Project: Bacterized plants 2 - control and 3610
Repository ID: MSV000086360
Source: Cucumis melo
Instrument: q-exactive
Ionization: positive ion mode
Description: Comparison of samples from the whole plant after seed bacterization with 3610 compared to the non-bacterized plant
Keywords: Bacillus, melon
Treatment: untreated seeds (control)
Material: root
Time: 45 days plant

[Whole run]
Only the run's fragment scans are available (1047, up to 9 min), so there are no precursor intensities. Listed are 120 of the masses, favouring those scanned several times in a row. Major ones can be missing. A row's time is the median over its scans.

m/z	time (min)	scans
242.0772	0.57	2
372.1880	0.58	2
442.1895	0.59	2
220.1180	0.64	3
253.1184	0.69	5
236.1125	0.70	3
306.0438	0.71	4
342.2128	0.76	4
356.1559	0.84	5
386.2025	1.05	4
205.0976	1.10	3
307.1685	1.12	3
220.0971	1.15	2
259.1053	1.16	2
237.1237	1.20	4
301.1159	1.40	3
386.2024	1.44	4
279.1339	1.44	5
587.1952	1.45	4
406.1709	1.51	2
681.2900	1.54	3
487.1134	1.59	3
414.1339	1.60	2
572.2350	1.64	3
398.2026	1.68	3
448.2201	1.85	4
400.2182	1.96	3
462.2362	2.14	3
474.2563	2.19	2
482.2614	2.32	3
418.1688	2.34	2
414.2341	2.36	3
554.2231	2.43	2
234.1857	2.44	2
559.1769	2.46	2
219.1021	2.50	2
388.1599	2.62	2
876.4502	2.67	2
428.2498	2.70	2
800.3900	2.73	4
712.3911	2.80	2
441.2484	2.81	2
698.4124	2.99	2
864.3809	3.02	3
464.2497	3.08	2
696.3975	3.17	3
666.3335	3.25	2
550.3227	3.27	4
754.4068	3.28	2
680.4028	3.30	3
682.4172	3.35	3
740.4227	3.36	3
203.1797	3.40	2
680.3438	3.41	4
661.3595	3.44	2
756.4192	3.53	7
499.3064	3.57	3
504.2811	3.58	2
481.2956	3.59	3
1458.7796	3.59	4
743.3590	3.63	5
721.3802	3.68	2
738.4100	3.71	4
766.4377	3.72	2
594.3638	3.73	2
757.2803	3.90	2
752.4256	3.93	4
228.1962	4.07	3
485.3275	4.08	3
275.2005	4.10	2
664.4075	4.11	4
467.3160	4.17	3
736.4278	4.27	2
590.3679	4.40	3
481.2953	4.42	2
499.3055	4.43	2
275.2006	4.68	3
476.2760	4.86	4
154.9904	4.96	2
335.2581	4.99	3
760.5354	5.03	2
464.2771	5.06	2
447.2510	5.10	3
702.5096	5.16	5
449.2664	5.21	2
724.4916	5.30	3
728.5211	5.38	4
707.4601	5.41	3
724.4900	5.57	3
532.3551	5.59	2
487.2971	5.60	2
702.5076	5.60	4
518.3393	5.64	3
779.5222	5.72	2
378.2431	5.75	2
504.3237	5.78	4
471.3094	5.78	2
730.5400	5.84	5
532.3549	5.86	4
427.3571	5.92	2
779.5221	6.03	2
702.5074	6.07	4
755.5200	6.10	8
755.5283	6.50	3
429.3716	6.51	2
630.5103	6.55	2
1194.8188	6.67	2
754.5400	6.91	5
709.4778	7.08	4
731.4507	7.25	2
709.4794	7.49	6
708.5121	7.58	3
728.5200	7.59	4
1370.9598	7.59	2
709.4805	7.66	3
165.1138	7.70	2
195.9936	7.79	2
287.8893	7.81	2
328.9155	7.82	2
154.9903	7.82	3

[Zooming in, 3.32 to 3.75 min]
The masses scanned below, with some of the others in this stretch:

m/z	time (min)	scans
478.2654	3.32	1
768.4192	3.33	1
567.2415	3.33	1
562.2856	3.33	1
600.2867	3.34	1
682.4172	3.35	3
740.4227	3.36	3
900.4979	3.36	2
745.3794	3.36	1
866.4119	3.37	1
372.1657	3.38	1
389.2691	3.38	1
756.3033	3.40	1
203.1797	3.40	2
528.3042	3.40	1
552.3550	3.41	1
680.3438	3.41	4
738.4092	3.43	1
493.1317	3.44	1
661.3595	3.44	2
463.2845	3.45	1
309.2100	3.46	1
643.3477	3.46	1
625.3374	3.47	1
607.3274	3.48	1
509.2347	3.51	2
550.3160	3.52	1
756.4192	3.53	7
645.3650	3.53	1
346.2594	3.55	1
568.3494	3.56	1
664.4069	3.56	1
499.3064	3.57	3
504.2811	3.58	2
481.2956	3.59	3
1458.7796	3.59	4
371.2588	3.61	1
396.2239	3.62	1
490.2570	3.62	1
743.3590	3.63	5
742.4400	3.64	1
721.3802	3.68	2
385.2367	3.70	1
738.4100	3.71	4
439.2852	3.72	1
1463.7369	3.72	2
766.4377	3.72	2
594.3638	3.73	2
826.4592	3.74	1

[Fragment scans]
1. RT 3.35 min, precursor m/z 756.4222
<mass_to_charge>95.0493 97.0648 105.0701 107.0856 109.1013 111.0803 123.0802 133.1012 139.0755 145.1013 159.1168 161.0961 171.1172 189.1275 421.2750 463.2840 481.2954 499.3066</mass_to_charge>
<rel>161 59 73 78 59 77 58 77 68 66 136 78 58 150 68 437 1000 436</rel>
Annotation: Ion C38H62NO14+, likely [M+NH4]+ of C38H58O14; structure open.

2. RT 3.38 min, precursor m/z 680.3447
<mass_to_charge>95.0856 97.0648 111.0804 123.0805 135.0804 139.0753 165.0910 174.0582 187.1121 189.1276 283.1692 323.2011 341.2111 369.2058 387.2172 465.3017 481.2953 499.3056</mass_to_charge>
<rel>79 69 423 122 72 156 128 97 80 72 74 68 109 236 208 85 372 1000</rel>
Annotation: Low-mass fragments fit 135.0804 C9H11O+, 123.0805 C8H11O+, 111.0804 C7H11O+, 97.0648 C6H9O+, 95.0856 C7H11+. Tentative formulas, best first: C38H50NO10+ 0.38. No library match.

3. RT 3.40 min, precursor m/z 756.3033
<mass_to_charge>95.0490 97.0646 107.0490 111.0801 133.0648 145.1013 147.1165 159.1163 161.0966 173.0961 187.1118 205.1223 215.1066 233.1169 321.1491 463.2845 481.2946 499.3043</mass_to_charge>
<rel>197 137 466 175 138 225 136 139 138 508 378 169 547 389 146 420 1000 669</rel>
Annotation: Low-mass fragments fit 159.1163 C12H15+, 147.1165 C11H15+, 145.1013 C11H13+. Tentative formulas, best first: C42H46NO12+ 0.45. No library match.

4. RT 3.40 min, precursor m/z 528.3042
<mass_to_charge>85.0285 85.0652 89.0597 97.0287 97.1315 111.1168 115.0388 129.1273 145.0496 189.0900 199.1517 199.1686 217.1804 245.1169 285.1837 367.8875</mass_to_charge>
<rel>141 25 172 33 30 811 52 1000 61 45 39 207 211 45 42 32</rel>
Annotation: Ion C23H46NO12+, likely [M+NH4]+ of C23H42O12; structure open. Class: Fatty Acyls.
Assigned peaks: m/z 85.0285 C4H5O2+; m/z 89.0597 C4H9O2+; m/z 111.1168 C8H15+; m/z 115.0388 C5H7O3+; m/z 129.1273 C8H17O+; m/z 145.0496 C6H9O4+; m/z 199.1686 C12H23O2+; m/z 217.1804 C12H25O3+; m/z 245.1169 C15H17O3+; m/z 285.1837 C19H25O2+

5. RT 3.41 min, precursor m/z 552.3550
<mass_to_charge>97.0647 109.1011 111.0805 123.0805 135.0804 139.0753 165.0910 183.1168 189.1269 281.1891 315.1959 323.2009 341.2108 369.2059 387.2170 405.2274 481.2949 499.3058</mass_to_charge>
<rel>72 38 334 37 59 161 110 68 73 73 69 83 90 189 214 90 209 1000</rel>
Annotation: Ion C30H50NO8+, likely [M+NH4]+ of C30H46O8; structure open.
Assigned peaks: m/z 97.0647 C6H9O+; m/z 111.0805 C7H11O+; m/z 135.0804 C9H11O+; m/z 139.0753 C8H11O2+; m/z 165.0910 C10H13O2+; m/z 183.1168 C14H15+; m/z 189.1269 C13H17O+; m/z 281.1891 C20H25O+; m/z 315.1959 C20H27O3+; m/z 405.2274 C23H33O6+; m/z 481.2949 C30H41O5+; m/z 499.3058 C30H43O6+

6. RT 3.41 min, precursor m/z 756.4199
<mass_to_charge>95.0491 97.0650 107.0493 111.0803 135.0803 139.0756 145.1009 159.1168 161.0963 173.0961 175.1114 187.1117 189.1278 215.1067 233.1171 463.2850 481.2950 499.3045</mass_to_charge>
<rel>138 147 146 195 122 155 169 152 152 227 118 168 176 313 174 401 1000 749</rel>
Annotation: Ion formula probably C38H62NO14+. Another ion of the same compound would help confirm this.
Assigned peaks: m/z 95.0491 C6H7O+; m/z 97.0650 C6H9O+; m/z 107.0493 C7H7O+; m/z 111.0803 C7H11O+; m/z 135.0803 C9H11O+; m/z 139.0756 C8H11O2+; m/z 145.1009 C11H13+; m/z 159.1168 C12H15+; m/z 161.0963 C11H13O+; m/z 173.0961 C12H13O+; m/z 175.1114 C12H15O+; m/z 187.1117 C13H15O+; m/z 189.1278 C13H17O+; m/z 215.1067 C14H15O2+; m/z 233.1171 C14H17O3+; m/z 499.3045 C30H43O6+

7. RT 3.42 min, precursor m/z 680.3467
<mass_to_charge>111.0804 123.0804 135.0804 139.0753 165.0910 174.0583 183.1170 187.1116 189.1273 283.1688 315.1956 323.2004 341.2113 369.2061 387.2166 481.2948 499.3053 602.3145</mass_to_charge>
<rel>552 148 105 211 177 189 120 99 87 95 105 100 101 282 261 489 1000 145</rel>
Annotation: Low-mass fragments fit 111.0804 C7H11O+. Tentative formulas, best first: C35H54NO10S+ 0.11. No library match.

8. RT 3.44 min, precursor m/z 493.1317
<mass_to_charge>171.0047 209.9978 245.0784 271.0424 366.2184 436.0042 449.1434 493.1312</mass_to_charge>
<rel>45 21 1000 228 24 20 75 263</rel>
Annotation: Ion C21H26NaO12+, likely [M+Na]+ of C21H26O12; structure open.
Possible structures for C21H26O12 [M+Na]+ (probability): CCCCOC(=O)c1ccccc1C(=O)OC1OC(COC(=O)CC(=O)O)C(O)C(O)C1O (in silico) (14%); not listed (86%)
Assigned peaks: m/z 245.0784 C12H14NaO4+; m/z 271.0424 C9H12NaO8+; m/z 449.1434 C20H26NaO10+; m/z 493.1312 C21H26NaO12+ (precursor)

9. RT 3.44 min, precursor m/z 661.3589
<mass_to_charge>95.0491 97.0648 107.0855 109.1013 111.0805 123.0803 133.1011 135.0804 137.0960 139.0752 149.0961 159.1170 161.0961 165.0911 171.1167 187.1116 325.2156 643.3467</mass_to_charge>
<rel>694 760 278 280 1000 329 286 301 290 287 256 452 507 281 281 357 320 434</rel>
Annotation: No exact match. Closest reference: 3-Epi-Isocucurbitacin D, CC(C)(O)C=CC(=O)C(C)(O)C1C(O)CC2(C)C3CC=C4C(CC(=O)C(O)C4(C)C)C3(C)C(=O)CC12C ([M+H-H2O]+ 499.3054), shifted by +162.0528 (+C6H10O5). Ion formula C36H53O11+. Probably a hexose added (glycoside); the site is not known. The link is tentative.
Assigned peaks: m/z 95.0491 C6H7O+; m/z 97.0648 C6H9O+; m/z 107.0855 C8H11+; m/z 109.1013 C8H13+; m/z 111.0805 C7H11O+; m/z 123.0803 C8H11O+; m/z 133.1011 C10H13+; m/z 135.0804 C9H11O+; m/z 137.0960 C9H13O+; m/z 139.0752 C8H11O2+; m/z 149.0961 C10H13O+; m/z 159.1170 C12H15+; m/z 161.0961 C11H13O+; m/z 165.0911 C10H13O2+; m/z 171.1167 C13H15+; m/z 187.1116 C13H15O+; m/z 325.2156 C22H29O2+; m/z 643.3467 C36H51O10+

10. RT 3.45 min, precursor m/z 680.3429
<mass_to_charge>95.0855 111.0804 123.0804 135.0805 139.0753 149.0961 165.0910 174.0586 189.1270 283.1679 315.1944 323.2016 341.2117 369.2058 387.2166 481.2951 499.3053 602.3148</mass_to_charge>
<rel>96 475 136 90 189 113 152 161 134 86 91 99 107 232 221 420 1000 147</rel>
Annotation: Low-mass fragments fit 149.0961 C10H13O+, 135.0805 C9H11O+, 111.0804 C7H11O+, 95.0855 C7H11+. Tentative formulas, best first: C31H55NO13P+ 0.10. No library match.

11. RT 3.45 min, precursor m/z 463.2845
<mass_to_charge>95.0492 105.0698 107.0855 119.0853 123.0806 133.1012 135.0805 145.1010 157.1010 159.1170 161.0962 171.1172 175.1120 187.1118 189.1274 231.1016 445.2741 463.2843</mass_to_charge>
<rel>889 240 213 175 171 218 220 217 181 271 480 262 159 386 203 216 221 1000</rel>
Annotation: Ion formula probably C30H39O4+.
Assigned peaks: m/z 95.0492 C6H7O+; m/z 105.0698 C8H9+; m/z 107.0855 C8H11+; m/z 119.0853 C9H11+; m/z 123.0806 C8H11O+; m/z 133.1012 C10H13+; m/z 135.0805 C9H11O+; m/z 145.1010 C11H13+; m/z 157.1010 C12H13+; m/z 159.1170 C12H15+; m/z 161.0962 C11H13O+; m/z 171.1172 C13H15+; m/z 175.1120 C12H15O+; m/z 187.1118 C13H15O+; m/z 189.1274 C13H17O+; m/z 231.1016 C14H15O3+; m/z 445.2741 C30H37O3+; m/z 463.2843 C30H39O4+ (precursor)

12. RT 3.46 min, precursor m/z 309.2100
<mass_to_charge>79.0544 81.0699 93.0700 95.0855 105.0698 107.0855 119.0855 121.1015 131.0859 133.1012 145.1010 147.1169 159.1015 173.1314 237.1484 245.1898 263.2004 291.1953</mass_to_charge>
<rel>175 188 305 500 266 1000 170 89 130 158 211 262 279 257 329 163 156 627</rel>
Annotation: Low-mass fragments fit 147.1169 C11H15+, 145.1010 C11H13+, 133.1012 C10H13+, 131.0859 C10H11+, 121.1015 C9H13+, 119.0855 C9H11+, 107.0855 C8H11+, 105.0698 C8H9+, 95.0855 C7H11+, 93.0700 C7H9+, 81.0699 C6H9+, 79.0544 C6H7+. No confident formula. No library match.

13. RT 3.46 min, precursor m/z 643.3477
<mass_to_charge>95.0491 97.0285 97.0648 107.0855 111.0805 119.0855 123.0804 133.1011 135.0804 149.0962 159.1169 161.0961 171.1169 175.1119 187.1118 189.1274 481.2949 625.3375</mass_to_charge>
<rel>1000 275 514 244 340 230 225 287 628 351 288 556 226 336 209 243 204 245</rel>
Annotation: The ion is C36H51O10+.
Assigned peaks: m/z 95.0491 C6H7O+; m/z 97.0285 C5H5O2+; m/z 97.0648 C6H9O+; m/z 107.0855 C8H11+; m/z 111.0805 C7H11O+; m/z 119.0855 C9H11+; m/z 123.0804 C8H11O+; m/z 133.1011 C10H13+; m/z 135.0804 C9H11O+; m/z 149.0962 C10H13O+; m/z 159.1169 C12H15+; m/z 161.0961 C11H13O+; m/z 171.1169 C13H15+; m/z 175.1119 C12H15O+; m/z 187.1118 C13H15O+; m/z 189.1274 C13H17O+; m/z 481.2949 C30H41O5+; m/z 625.3375 C36H49O9+

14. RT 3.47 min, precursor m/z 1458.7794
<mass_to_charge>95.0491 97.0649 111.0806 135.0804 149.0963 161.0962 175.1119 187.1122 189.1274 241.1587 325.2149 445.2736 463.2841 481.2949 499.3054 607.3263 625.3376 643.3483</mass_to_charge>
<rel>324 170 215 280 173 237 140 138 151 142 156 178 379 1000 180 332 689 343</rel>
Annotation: [2M+NH4]+ of C38H56O13; a weak lead is Cucurbitacin B 2-O-beta-D-glucoside, CC(=O)OC(C)(C)C=CC(=O)C(C)(O)C1C(O)CC2(C)C3CC=C4C(CC(OC5OC(CO)C(O)C(O)C5O)C(=O)C4(C)C)C3(C)C(=O)CC12C or something close to it. Another ion of the same compound would help confirm this.
Assigned peaks: m/z 95.0491 C6H7O+; m/z 97.0649 C6H9O+; m/z 111.0806 C7H11O+; m/z 135.0804 C9H11O+; m/z 149.0963 C10H13O+; m/z 161.0962 C11H13O+; m/z 175.1119 C12H15O+; m/z 187.1122 C13H15O+; m/z 189.1274 C13H17O+; m/z 241.1587 C17H21O+; m/z 325.2149 C22H29O2+; m/z 445.2736 C30H37O3+; m/z 463.2841 C30H39O4+; m/z 481.2949 C30H41O5+; m/z 499.3054 C30H43O6+

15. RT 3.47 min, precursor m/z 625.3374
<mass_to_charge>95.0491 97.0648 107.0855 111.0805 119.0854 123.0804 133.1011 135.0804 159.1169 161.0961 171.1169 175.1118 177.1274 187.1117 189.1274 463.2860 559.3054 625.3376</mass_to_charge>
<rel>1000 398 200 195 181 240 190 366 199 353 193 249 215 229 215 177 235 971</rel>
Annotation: The ion is C36H49O9+.
Assigned peaks: m/z 95.0491 C6H7O+; m/z 97.0648 C6H9O+; m/z 107.0855 C8H11+; m/z 111.0805 C7H11O+; m/z 119.0854 C9H11+; m/z 123.0804 C8H11O+; m/z 133.1011 C10H13+; m/z 135.0804 C9H11O+; m/z 159.1169 C12H15+; m/z 161.0961 C11H13O+; m/z 171.1169 C13H15+; m/z 175.1118 C12H15O+; m/z 177.1274 C12H17O+; m/z 187.1117 C13H15O+; m/z 189.1274 C13H17O+; m/z 463.2860 C30H39O4+; m/z 559.3054 C35H43O6+; m/z 625.3376 C36H49O9+ (precursor)

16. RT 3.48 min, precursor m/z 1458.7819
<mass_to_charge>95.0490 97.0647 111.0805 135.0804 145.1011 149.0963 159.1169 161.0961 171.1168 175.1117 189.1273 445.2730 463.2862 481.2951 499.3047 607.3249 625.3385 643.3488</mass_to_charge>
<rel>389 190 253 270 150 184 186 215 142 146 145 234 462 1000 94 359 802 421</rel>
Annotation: [2M+NH4]+ of C38H56O13; a weak lead is Cucurbitacin B 2-O-beta-D-glucoside, CC(=O)OC(C)(C)C=CC(=O)C(C)(O)C1C(O)CC2(C)C3CC=C4C(CC(OC5OC(CO)C(O)C(O)C5O)C(=O)C4(C)C)C3(C)C(=O)CC12C or something close to it. Class: Steroids and steroid derivatives. Another ion of the same compound would help confirm this.
Assigned peaks: m/z 95.0490 C6H7O+; m/z 97.0647 C6H9O+; m/z 111.0805 C7H11O+; m/z 135.0804 C9H11O+; m/z 145.1011 C11H13+; m/z 149.0963 C10H13O+; m/z 159.1169 C12H15+; m/z 161.0961 C11H13O+; m/z 171.1168 C13H15+; m/z 175.1117 C12H15O+; m/z 189.1273 C13H17O+; m/z 445.2730 C30H37O3+; m/z 463.2862 C30H39O4+; m/z 481.2951 C30H41O5+; m/z 499.3047 C30H43O6+

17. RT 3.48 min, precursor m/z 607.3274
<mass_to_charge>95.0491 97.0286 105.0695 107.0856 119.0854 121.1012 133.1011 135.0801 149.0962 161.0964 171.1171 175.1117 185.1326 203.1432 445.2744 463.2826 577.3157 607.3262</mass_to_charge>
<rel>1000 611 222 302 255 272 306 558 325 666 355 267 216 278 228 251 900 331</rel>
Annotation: Ion formula probably C36H47O8+. Another ion of the same compound would help confirm this.
Assigned peaks: m/z 95.0491 C6H7O+; m/z 97.0286 C5H5O2+; m/z 105.0695 C8H9+; m/z 107.0856 C8H11+; m/z 119.0854 C9H11+; m/z 121.1012 C9H13+; m/z 133.1011 C10H13+; m/z 135.0801 C9H11O+; m/z 149.0962 C10H13O+; m/z 161.0964 C11H13O+; m/z 171.1171 C13H15+; m/z 175.1117 C12H15O+; m/z 185.1326 C14H17+; m/z 203.1432 C14H19O+; m/z 445.2744 C30H37O3+; m/z 463.2826 C30H39O4+; m/z 577.3157 C35H45O7+; m/z 607.3262 C36H47O8+ (precursor)

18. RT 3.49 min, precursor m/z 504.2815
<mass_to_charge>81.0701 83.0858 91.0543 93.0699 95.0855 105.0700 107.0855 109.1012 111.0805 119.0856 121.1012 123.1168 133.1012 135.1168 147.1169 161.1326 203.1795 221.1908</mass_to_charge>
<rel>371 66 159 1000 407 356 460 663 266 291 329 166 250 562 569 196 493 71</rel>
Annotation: Ion C24H42NO10+, likely [M+NH4]+ of C24H38O10; structure open.
Assigned peaks: m/z 81.0701 C6H9+; m/z 83.0858 C6H11+; m/z 91.0543 C7H7+; m/z 93.0699 C7H9+; m/z 95.0855 C7H11+; m/z 105.0700 C8H9+; m/z 107.0855 C8H11+; m/z 109.1012 C8H13+; m/z 111.0805 C7H11O+; m/z 119.0856 C9H11+; m/z 121.1012 C9H13+; m/z 123.1168 C9H15+; m/z 133.1012 C10H13+; m/z 135.1168 C10H15+; m/z 147.1169 C11H15+; m/z 161.1326 C12H17+; m/z 203.1795 C15H23+; m/z 221.1908 C15H25O+

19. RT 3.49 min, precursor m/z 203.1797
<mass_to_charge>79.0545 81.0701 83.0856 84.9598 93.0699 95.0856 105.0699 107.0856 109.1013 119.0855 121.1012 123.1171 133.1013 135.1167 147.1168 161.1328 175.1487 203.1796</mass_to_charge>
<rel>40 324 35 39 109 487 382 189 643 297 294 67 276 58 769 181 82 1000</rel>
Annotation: The ion is C15H23+.
Assigned peaks: m/z 79.0545 C6H7+; m/z 81.0701 C6H9+; m/z 83.0856 C6H11+; m/z 93.0699 C7H9+; m/z 95.0856 C7H11+; m/z 105.0699 C8H9+; m/z 107.0856 C8H11+; m/z 109.1013 C8H13+; m/z 119.0855 C9H11+; m/z 121.1012 C9H13+; m/z 123.1171 C9H15+; m/z 133.1013 C10H13+; m/z 135.1167 C10H15+; m/z 147.1168 C11H15+; m/z 161.1328 C12H17+; m/z 175.1487 C13H19+; m/z 203.1796 C15H23+ (precursor)

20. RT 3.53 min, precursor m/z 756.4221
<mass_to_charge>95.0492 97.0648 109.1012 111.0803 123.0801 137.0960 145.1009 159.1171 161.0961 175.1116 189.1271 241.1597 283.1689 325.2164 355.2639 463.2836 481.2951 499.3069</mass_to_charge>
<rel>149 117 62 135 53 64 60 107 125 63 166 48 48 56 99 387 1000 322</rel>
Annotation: Ion C38H62NO14+, likely [M+NH4]+ of C38H58O14; structure open.

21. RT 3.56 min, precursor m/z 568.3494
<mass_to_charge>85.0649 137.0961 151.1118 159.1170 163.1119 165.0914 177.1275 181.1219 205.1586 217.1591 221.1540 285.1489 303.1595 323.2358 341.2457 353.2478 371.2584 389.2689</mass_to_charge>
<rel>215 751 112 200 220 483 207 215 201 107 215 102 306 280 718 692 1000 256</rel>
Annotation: Ion formula probably C30H50NO9+.
Possible structures for C30H46O9 [M+NH4]+ (probability): CC1(OC2OC(CO)C(O)C(O)C2O)CCC2(C)C(CCC3C2CCC2(C)C(C4=CC(=O)OC4)CCC32O)C1 (22%); not listed (78%)
Assigned peaks: m/z 85.0649 C5H9O+; m/z 137.0961 C9H13O+; m/z 151.1118 C10H15O+; m/z 159.1170 C12H15+; m/z 163.1119 C11H15O+; m/z 165.0914 C10H13O2+; m/z 177.1275 C12H17O+; m/z 181.1219 C11H17O2+; m/z 205.1586 C14H21O+; m/z 217.1591 C15H21O+; m/z 221.1540 C14H21O2+; m/z 285.1489 C18H21O3+; m/z 303.1595 C18H23O4+; m/z 371.2584 C24H35O3+; m/z 389.2689 C24H37O4+

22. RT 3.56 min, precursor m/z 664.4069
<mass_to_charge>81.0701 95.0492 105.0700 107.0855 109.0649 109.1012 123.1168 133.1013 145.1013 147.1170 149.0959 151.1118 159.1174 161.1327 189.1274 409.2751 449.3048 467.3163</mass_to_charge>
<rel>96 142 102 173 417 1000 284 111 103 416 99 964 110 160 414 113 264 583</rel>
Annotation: Ion C36H58NO10+, likely [M+NH4]+ of C36H54O10; structure open.
Assigned peaks: m/z 81.0701 C6H9+; m/z 95.0492 C6H7O+; m/z 105.0700 C8H9+; m/z 107.0855 C8H11+; m/z 109.0649 C7H9O+; m/z 109.1012 C8H13+; m/z 123.1168 C9H15+; m/z 133.1013 C10H13+; m/z 145.1013 C11H13+; m/z 147.1170 C11H15+; m/z 149.0959 C10H13O+; m/z 151.1118 C10H15O+; m/z 159.1174 C12H15+; m/z 161.1327 C12H17+; m/z 189.1274 C13H17O+; m/z 409.2751 C27H37O3+; m/z 467.3163 C30H43O4+

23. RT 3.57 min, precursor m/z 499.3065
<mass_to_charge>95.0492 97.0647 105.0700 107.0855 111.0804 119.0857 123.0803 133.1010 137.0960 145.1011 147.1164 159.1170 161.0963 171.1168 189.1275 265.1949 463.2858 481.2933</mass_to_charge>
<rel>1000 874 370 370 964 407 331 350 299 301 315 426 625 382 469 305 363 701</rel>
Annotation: The ion is C30H43O6+. Class: Steroids and steroid derivatives.
Assigned peaks: m/z 95.0492 C6H7O+; m/z 97.0647 C6H9O+; m/z 105.0700 C8H9+; m/z 107.0855 C8H11+; m/z 111.0804 C7H11O+; m/z 119.0857 C9H11+; m/z 123.0803 C8H11O+; m/z 133.1010 C10H13+; m/z 137.0960 C9H13O+; m/z 145.1011 C11H13+; m/z 147.1164 C11H15+; m/z 159.1170 C12H15+; m/z 161.0963 C11H13O+; m/z 171.1168 C13H15+; m/z 189.1275 C13H17O+; m/z 265.1949 C20H25+; m/z 463.2858 C30H39O4+; m/z 481.2933 C30H41O5+

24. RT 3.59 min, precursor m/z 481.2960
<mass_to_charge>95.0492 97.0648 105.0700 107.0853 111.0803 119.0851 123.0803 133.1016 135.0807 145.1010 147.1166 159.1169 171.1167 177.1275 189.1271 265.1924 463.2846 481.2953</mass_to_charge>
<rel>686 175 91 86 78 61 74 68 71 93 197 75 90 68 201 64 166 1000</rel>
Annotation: The ion is C30H41O5+. Class: Steroids and steroid derivatives.
Assigned peaks: m/z 95.0492 C6H7O+; m/z 97.0648 C6H9O+; m/z 105.0700 C8H9+; m/z 107.0853 C8H11+; m/z 111.0803 C7H11O+; m/z 119.0851 C9H11+; m/z 123.0803 C8H11O+; m/z 133.1016 C10H13+; m/z 135.0807 C9H11O+; m/z 145.1010 C11H13+; m/z 147.1166 C11H15+; m/z 159.1169 C12H15+; m/z 171.1167 C13H15+; m/z 177.1275 C12H17O+; m/z 189.1271 C13H17O+; m/z 463.2846 C30H39O4+; m/z 481.2953 C30H41O5+ (precursor)

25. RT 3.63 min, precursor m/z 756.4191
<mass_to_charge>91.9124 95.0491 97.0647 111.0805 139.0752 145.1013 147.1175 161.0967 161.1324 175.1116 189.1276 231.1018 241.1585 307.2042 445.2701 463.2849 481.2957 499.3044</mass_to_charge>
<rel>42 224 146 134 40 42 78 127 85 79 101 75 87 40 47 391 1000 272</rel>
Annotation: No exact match. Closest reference: Cucurbitacin B 2-O-beta-D-glucoside, CC(=O)OC(C)(C)C=CC(=O)C(C)(O)C1C(O)CC2(C)C3CC=C4C(CC(OC5OC(CO)C(O)C(O)C5O)C(=O)C4(C)C)C3(C)C(=O)CC12C ([M+NH4]+ 738.4059), shifted by +18.0106 (+H2O). Ion formula C38H62NO14+. The formula is firmer than the structure.
Assigned peaks: m/z 95.0491 C6H7O+; m/z 97.0647 C6H9O+; m/z 111.0805 C7H11O+; m/z 139.0752 C8H11O2+; m/z 145.1013 C11H13+; m/z 147.1175 C11H15+; m/z 161.0967 C11H13O+; m/z 161.1324 C12H17+; m/z 175.1116 C12H15O+; m/z 189.1276 C13H17O+; m/z 231.1018 C14H15O3+; m/z 241.1585 C17H21O+; m/z 499.3044 C30H43O6+

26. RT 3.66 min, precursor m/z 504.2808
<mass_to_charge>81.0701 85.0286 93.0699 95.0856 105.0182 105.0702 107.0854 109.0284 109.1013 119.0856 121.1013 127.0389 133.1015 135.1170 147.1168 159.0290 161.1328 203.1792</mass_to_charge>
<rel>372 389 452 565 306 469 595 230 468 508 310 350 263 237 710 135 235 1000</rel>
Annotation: Ion C24H42NO10+, likely [M+NH4]+ of C24H38O10; structure open. Class: Prenol lipids.
Assigned peaks: m/z 81.0701 C6H9+; m/z 85.0286 C4H5O2+; m/z 93.0699 C7H9+; m/z 95.0856 C7H11+; m/z 105.0182 C3H5O4+; m/z 105.0702 C8H9+; m/z 107.0854 C8H11+; m/z 109.0284 C6H5O2+; m/z 109.1013 C8H13+; m/z 119.0856 C9H11+; m/z 121.1013 C9H13+; m/z 127.0389 C6H7O3+; m/z 133.1015 C10H13+; m/z 135.1170 C10H15+; m/z 147.1168 C11H15+; m/z 159.0290 C6H7O5+; m/z 161.1328 C12H17+; m/z 203.1792 C15H23+

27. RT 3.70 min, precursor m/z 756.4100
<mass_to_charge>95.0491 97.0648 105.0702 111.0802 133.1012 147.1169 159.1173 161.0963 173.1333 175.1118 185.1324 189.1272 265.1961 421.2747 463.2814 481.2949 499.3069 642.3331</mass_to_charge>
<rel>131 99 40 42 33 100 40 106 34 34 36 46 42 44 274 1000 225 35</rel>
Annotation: Low-mass fragments fit 147.1169 C11H15+, 97.0648 C6H9O+, 95.0491 C6H7O+. Tentative formulas, best first: C38H63NO12P+ 0.19. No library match.

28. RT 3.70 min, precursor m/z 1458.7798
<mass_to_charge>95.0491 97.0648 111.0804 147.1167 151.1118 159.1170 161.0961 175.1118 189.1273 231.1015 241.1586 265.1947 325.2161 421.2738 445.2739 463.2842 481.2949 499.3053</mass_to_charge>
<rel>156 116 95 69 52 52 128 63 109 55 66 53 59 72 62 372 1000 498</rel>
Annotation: [2M+NH4]+ of C38H56O13; a weak lead is Cucurbitacin B 2-O-beta-D-glucoside, CC(=O)OC(C)(C)C=CC(=O)C(C)(O)C1C(O)CC2(C)C3CC=C4C(CC(OC5OC(CO)C(O)C(O)C5O)C(=O)C4(C)C)C3(C)C(=O)CC12C or something close to it. Class: Steroids and steroid derivatives. Another ion of the same compound would help confirm this.
Assigned peaks: m/z 95.0491 C6H7O+; m/z 97.0648 C6H9O+; m/z 111.0804 C7H11O+; m/z 147.1167 C11H15+; m/z 151.1118 C10H15O+; m/z 159.1170 C12H15+; m/z 161.0961 C11H13O+; m/z 175.1118 C12H15O+; m/z 189.1273 C13H17O+; m/z 231.1015 C14H15O3+; m/z 241.1586 C17H21O+; m/z 265.1947 C20H25+; m/z 325.2161 C22H29O2+; m/z 421.2738 C28H37O3+; m/z 445.2739 C30H37O3+; m/z 463.2842 C30H39O4+; m/z 481.2949 C30H41O5+; m/z 499.3053 C30H43O6+

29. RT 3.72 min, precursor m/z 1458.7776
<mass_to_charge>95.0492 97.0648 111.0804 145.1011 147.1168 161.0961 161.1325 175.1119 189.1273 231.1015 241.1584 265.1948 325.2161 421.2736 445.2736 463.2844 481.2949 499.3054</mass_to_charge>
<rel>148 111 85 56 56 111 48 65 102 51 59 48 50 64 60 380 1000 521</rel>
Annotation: [2M+NH4]+ of C38H56O13; a weak lead is Cucurbitacin B 2-O-beta-D-glucoside, CC(=O)OC(C)(C)C=CC(=O)C(C)(O)C1C(O)CC2(C)C3CC=C4C(CC(OC5OC(CO)C(O)C(O)C5O)C(=O)C4(C)C)C3(C)C(=O)CC12C or something close to it. Another ion of the same compound would help confirm this.
Assigned peaks: m/z 95.0492 C6H7O+; m/z 97.0648 C6H9O+; m/z 111.0804 C7H11O+; m/z 145.1011 C11H13+; m/z 147.1168 C11H15+; m/z 161.0961 C11H13O+; m/z 161.1325 C12H17+; m/z 175.1119 C12H15O+; m/z 189.1273 C13H17O+; m/z 231.1015 C14H15O3+; m/z 241.1584 C17H21O+; m/z 265.1948 C20H25+; m/z 325.2161 C22H29O2+; m/z 421.2736 C28H37O3+; m/z 445.2736 C30H37O3+; m/z 463.2844 C30H39O4+; m/z 481.2949 C30H41O5+; m/z 499.3054 C30H43O6+

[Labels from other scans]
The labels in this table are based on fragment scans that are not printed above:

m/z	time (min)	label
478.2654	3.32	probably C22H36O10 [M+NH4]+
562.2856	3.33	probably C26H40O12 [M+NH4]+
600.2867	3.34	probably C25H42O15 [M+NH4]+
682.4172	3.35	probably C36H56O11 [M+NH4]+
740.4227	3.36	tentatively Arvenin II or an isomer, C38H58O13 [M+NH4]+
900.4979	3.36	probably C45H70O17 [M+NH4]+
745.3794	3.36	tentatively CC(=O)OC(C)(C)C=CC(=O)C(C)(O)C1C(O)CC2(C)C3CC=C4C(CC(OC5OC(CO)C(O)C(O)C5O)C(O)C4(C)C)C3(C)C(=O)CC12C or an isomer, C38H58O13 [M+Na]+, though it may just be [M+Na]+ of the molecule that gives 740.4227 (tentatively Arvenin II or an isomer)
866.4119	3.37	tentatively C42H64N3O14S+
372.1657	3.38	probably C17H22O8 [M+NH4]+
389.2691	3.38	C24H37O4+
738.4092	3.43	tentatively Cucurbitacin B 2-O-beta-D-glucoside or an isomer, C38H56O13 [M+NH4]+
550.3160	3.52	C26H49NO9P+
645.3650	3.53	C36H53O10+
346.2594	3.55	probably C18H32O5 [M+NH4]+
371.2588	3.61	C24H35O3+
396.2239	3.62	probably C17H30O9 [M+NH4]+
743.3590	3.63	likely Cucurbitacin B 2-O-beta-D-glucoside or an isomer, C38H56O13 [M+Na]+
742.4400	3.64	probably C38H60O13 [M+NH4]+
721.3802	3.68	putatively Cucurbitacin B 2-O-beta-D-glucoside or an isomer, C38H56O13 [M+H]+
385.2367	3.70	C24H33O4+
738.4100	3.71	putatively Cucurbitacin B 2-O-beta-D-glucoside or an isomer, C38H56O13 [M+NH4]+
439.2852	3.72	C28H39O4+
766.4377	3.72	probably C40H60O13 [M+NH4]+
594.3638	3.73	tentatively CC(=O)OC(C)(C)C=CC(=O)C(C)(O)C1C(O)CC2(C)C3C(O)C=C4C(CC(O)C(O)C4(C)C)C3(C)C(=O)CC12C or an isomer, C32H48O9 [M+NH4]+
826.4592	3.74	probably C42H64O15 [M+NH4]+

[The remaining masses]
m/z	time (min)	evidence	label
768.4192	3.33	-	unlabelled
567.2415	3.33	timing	probably [M+Na]+ of the molecule that gives 562.2856 (C26H40O12)
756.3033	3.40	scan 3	unlabelled
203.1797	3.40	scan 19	C15H23+
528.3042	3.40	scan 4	probably C23H42O12 [M+NH4]+
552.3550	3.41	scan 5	probably C30H46O8 [M+NH4]+
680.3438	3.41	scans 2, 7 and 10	unlabelled
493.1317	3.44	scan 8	probably C21H26O12 [M+Na]+
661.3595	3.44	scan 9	C36H53O11+
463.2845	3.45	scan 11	tentatively C30H39O4+
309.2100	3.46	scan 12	unlabelled
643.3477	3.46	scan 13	C36H51O10+
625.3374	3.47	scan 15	C36H49O9+
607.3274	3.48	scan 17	tentatively C36H47O8+
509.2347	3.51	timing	probably [M+Na]+ of the molecule that gives 504.2811 (C24H38O10)
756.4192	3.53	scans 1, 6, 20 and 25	probably C38H58O14 [M+NH4]+
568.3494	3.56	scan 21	tentatively C30H50NO9+
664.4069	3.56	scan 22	probably C36H54O10 [M+NH4]+
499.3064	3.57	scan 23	C30H43O6+
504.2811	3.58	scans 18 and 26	probably C24H38O10 [M+NH4]+
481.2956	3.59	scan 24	C30H41O5+
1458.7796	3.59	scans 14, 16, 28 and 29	tentatively Cucurbitacin B 2-O-beta-D-glucoside or an isomer, C38H56O13 [2M+NH4]+
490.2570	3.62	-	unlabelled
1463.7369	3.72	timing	probably [2M+Na]+ of the molecule that gives 721.3802 (putatively Cucurbitacin B 2-O-beta-D-glucoside or an isomer)

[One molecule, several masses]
- At 3.33 min, 2 masses probably come from one molecule, C26H40O12: 562.2856 [M+NH4]+ and 567.2415 [M+Na]+.
- At 3.58 min, 2 masses probably come from one molecule, C24H38O10: 504.2811 [M+NH4]+ and 509.2347 [M+Na]+.
- At 3.68 min, 2 masses probably come from one molecule, putatively Cucurbitacin B 2-O-beta-D-glucoside or an isomer (C38H56O13): 721.3802 [M+H]+ and 1463.7369 [2M+Na]+.